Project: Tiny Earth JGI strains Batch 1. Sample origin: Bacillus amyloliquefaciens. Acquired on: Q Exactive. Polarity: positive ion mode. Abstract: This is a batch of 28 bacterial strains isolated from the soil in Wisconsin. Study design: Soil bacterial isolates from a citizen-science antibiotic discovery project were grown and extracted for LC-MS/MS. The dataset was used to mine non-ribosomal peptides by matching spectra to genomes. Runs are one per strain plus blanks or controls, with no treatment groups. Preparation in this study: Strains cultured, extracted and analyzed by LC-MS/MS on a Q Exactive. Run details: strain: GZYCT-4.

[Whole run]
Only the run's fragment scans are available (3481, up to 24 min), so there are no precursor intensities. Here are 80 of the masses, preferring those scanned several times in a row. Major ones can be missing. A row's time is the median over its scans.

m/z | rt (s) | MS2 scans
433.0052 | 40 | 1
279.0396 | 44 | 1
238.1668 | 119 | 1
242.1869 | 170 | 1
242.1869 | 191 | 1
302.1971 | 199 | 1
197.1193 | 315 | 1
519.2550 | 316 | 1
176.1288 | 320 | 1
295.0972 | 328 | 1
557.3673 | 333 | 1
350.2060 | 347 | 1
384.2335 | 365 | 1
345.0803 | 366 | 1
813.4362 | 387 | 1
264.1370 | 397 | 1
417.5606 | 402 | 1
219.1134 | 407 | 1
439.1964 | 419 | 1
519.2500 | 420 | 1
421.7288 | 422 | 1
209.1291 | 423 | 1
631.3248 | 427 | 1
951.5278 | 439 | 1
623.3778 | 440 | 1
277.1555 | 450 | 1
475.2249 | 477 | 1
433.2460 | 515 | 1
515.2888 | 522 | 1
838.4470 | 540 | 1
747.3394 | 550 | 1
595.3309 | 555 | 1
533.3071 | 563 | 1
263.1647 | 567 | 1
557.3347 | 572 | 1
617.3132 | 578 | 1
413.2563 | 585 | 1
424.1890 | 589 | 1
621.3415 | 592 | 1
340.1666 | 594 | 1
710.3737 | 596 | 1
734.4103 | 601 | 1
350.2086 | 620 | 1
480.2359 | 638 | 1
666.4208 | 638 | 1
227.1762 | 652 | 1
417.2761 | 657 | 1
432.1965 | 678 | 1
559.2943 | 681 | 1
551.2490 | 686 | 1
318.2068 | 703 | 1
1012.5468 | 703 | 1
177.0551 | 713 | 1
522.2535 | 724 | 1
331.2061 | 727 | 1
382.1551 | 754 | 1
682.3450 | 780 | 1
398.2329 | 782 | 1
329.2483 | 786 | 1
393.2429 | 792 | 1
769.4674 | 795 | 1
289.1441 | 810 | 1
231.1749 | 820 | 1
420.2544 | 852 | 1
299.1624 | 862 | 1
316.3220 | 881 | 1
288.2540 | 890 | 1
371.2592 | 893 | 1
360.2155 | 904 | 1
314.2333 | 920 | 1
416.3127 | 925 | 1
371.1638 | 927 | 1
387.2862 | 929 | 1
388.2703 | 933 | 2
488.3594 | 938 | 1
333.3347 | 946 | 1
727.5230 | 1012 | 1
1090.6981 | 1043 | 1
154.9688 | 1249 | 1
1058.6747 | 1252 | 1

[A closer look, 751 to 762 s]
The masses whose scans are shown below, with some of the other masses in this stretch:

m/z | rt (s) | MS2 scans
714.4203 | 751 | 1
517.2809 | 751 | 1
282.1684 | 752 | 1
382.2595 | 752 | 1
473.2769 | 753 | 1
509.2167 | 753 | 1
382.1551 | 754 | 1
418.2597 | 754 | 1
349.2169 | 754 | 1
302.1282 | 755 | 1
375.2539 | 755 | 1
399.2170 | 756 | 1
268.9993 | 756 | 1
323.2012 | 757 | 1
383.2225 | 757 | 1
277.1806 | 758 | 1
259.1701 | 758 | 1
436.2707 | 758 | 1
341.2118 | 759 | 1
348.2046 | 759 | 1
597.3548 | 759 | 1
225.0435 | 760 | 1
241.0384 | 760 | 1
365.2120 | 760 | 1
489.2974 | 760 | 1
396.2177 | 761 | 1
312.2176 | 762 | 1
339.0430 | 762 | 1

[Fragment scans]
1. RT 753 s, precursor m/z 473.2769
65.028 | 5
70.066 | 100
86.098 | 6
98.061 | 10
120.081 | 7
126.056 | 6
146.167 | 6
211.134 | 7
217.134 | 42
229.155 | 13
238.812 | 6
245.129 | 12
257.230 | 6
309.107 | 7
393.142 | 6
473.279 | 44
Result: Ion C25H37N4O5+, likely [M+H]+ of C25H36N4O5; structure open. Estimated probability 0.89. Likely class: Polypeptides.
Candidates for C25H36N4O5 [M+H]+, with the chance of each: 16% CCC(C)C(NC(=O)C1CCCN1C(=O)C(Cc1ccccc1)NC(=O)C1CCCN1)C(=O)O (in silico); 5% CC(C)CC(NC(=O)C1CCCN1C(=O)C(Cc1ccccc1)NC(=O)C1CCCN1)C(=O)O (in silico); 79% none of these

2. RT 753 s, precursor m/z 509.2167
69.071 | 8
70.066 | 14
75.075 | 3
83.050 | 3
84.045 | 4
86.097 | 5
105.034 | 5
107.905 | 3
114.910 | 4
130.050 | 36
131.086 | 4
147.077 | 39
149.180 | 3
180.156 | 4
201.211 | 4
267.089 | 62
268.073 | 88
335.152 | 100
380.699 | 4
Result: Tentative composition C25H29N6O6+. Estimated probability 0.66.
Candidates for C25H28N6O6 [M+H]+, with the chance of each: 20% CCC(C)C(NC(=O)c1cccc2nc3c(C(N)=O)cccc3nc12)C(=O)NC(CCC(N)=O)C(=O)O (in silico); 80% none of these

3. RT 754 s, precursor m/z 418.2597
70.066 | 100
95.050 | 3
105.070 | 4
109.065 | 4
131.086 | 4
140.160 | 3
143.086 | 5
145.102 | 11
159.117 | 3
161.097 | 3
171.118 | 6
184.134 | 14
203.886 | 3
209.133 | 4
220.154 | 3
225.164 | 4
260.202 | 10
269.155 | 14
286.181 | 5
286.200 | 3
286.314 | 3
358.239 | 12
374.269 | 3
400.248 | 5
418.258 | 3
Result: Ion C24H36NO5+, likely [M+H]+ of C24H35NO5; structure open. Estimated probability 0.78.

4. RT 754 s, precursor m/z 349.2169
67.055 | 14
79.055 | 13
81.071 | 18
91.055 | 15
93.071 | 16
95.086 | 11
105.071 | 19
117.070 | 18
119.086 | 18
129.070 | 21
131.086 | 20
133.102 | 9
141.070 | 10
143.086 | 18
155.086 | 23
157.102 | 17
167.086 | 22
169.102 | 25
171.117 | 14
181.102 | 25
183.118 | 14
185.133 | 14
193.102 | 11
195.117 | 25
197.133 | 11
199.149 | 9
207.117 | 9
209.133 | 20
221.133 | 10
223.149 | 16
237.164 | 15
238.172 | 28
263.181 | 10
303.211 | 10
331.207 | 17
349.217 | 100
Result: The ion is C24H29O2+. Estimated probability 0.99.

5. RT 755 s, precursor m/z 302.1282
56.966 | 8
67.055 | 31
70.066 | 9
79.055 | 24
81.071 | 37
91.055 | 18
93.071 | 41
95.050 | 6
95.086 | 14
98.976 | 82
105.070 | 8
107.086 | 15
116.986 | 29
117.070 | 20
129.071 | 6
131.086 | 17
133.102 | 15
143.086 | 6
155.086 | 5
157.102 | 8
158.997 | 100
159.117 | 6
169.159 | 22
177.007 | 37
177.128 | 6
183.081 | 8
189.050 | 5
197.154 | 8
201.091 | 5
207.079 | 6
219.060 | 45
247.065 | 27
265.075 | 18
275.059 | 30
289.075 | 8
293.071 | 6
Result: Low-mass fragments fit 169.159 C11H21O+, 117.070 C9H9+, 93.071 C7H9+, 91.055 C7H7+, 81.071 C6H9+.

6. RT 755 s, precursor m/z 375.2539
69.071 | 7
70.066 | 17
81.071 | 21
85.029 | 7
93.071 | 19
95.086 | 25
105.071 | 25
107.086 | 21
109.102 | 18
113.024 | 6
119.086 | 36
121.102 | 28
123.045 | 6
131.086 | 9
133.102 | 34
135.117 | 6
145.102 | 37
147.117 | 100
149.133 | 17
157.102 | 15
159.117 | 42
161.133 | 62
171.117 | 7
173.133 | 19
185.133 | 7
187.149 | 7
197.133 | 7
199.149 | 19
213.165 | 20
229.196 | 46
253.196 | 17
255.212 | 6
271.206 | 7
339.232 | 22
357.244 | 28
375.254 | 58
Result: Neutral losses: H2O to 357.244, 2 H2O to 339.232, C6H10O4 to 229.196. Low-mass fragments fit 161.133 C12H17+, 159.117 C12H15+, 147.117 C11H15+, 145.102 C11H13+, 119.086 C9H11+.

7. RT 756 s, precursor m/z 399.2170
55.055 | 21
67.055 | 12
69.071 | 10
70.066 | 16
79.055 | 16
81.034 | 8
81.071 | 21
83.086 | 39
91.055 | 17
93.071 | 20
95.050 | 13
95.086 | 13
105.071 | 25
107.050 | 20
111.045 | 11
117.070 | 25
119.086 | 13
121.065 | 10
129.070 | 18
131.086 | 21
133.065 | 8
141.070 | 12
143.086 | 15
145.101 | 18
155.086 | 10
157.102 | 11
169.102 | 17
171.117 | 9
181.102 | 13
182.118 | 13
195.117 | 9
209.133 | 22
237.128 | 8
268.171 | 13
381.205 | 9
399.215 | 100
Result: Low-mass fragments fit 131.086 C10H11+, 117.070 C9H9+, 107.050 C7H7O+, 105.071 C8H9+, 81.071 C6H9+.

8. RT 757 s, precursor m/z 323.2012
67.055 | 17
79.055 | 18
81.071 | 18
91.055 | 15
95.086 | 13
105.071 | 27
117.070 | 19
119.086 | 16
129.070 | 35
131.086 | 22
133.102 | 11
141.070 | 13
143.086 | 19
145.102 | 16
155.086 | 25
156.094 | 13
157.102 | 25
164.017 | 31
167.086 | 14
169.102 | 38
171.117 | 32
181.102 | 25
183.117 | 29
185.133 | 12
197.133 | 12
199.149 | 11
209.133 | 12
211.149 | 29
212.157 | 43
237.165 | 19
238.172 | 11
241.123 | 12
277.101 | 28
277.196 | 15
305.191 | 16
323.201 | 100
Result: The ion is C22H27O2+. Estimated probability 1.00.

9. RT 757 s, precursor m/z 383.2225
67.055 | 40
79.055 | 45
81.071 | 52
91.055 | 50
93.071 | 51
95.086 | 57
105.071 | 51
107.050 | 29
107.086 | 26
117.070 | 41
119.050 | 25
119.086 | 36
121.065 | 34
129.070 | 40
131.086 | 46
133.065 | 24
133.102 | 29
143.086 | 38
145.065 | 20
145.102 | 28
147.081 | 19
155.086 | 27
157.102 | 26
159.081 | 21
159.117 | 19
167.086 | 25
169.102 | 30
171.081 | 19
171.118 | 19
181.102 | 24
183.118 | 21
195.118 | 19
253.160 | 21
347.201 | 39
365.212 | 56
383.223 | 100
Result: The ion is C24H31O4+. Estimated probability 1.00.

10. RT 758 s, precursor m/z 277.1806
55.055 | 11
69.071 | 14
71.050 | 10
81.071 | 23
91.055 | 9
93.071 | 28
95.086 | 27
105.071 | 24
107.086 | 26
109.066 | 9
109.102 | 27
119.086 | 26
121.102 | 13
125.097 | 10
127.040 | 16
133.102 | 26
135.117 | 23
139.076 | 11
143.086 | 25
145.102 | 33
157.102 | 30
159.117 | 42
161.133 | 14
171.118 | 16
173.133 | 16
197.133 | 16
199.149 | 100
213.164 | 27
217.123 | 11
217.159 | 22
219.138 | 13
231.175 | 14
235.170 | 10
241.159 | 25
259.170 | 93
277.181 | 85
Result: The ion is C17H25O3+. Estimated probability 1.00.

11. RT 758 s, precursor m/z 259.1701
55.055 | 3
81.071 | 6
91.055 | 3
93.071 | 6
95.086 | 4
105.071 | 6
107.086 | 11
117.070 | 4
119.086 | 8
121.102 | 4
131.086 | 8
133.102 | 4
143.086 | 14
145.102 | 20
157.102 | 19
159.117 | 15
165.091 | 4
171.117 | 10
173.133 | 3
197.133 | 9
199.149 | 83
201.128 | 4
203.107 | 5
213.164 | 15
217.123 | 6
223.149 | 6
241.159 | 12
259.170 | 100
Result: The ion is C17H23O2+. Estimated probability 1.00.

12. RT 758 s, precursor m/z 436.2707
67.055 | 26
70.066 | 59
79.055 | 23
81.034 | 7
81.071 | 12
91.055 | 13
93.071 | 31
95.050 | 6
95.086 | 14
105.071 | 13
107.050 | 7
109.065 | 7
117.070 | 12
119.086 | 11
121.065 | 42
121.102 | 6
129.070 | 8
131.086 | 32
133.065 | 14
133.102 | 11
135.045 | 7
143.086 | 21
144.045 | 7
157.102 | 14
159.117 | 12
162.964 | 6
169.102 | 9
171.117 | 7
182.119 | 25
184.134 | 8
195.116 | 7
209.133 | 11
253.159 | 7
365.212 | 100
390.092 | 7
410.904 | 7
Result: The ion is C24H38NO6+. Estimated probability 0.99.

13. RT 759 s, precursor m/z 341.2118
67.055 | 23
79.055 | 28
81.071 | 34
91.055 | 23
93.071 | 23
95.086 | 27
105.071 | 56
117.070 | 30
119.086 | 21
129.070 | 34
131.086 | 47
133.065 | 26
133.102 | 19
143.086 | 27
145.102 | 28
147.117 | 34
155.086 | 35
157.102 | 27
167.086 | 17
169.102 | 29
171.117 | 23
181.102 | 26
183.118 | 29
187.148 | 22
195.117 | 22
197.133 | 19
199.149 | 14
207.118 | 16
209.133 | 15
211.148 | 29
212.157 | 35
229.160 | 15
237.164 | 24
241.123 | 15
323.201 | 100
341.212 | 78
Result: The ion is C22H29O3+. Estimated probability 1.00.

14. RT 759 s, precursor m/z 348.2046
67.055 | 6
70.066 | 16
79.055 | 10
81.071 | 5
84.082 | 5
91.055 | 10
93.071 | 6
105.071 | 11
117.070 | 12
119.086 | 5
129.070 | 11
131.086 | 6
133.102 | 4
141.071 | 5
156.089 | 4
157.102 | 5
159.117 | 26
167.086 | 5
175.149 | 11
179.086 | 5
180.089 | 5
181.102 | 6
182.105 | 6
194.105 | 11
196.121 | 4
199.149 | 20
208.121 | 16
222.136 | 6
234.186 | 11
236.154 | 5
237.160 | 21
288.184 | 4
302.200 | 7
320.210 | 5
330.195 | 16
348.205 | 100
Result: Neutral losses: H2O to 330.195, CO to 320.210, CH2O2 to 302.200, C2H4O2 to 288.184. Low-mass fragments fit 159.117 C12H15+, 129.070 C10H9+, 117.070 C9H9+, 105.071 C8H9+, 79.055 C6H7+.

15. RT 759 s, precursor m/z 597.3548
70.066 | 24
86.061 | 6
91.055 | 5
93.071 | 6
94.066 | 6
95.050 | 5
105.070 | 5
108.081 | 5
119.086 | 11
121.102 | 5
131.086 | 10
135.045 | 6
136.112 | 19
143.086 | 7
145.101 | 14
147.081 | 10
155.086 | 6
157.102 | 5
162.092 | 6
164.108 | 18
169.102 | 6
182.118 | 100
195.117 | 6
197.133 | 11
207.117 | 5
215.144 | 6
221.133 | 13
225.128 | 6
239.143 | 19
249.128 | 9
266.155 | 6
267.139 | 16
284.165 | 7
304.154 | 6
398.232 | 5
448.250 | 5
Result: Tentative composition C34H49N2O7+. Estimated probability 0.63.

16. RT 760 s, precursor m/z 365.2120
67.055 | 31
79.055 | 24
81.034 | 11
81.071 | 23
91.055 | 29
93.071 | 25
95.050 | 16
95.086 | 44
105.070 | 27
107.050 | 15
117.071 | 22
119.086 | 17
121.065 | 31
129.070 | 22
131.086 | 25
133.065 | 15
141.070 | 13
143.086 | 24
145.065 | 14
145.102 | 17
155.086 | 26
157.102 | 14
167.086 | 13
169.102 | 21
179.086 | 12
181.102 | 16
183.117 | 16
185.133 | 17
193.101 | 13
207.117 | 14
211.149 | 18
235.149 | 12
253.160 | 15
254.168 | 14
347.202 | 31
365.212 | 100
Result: The ion is C24H29O3+. Estimated probability 1.00.

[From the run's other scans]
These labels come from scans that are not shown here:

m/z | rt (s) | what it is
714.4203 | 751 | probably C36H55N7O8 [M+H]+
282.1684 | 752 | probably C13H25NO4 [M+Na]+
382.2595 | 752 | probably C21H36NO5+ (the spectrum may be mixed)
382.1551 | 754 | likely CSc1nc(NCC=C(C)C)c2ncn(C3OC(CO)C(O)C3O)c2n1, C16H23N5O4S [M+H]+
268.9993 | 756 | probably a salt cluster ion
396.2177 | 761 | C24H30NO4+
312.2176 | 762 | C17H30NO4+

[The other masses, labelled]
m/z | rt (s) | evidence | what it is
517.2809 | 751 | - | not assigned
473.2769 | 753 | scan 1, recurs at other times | probably C25H36N4O5 [M+H]+ (perhaps background, or a peak's tail)
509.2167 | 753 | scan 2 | tentatively C25H29N6O6+
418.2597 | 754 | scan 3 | probably C24H35NO5 [M+H]+
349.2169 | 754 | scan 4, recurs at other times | C24H29O2+ (perhaps background, or a peak's tail)
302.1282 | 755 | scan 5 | not assigned
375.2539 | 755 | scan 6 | not assigned
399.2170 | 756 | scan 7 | not assigned
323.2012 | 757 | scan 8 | C22H27O2+
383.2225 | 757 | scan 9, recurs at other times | C24H31O4+ (perhaps background, or a peak's tail)
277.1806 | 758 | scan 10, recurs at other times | C17H25O3+ (perhaps background, or a peak's tail)
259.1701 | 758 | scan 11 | C17H23O2+
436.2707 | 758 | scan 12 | C24H38NO6+
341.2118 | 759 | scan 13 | C22H29O3+
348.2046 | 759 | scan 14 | not assigned
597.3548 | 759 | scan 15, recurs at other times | tentatively C34H49N2O7+ (perhaps background, or a peak's tail)
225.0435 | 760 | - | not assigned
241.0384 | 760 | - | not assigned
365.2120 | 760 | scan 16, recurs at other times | C24H29O3+ (perhaps background, or a peak's tail)
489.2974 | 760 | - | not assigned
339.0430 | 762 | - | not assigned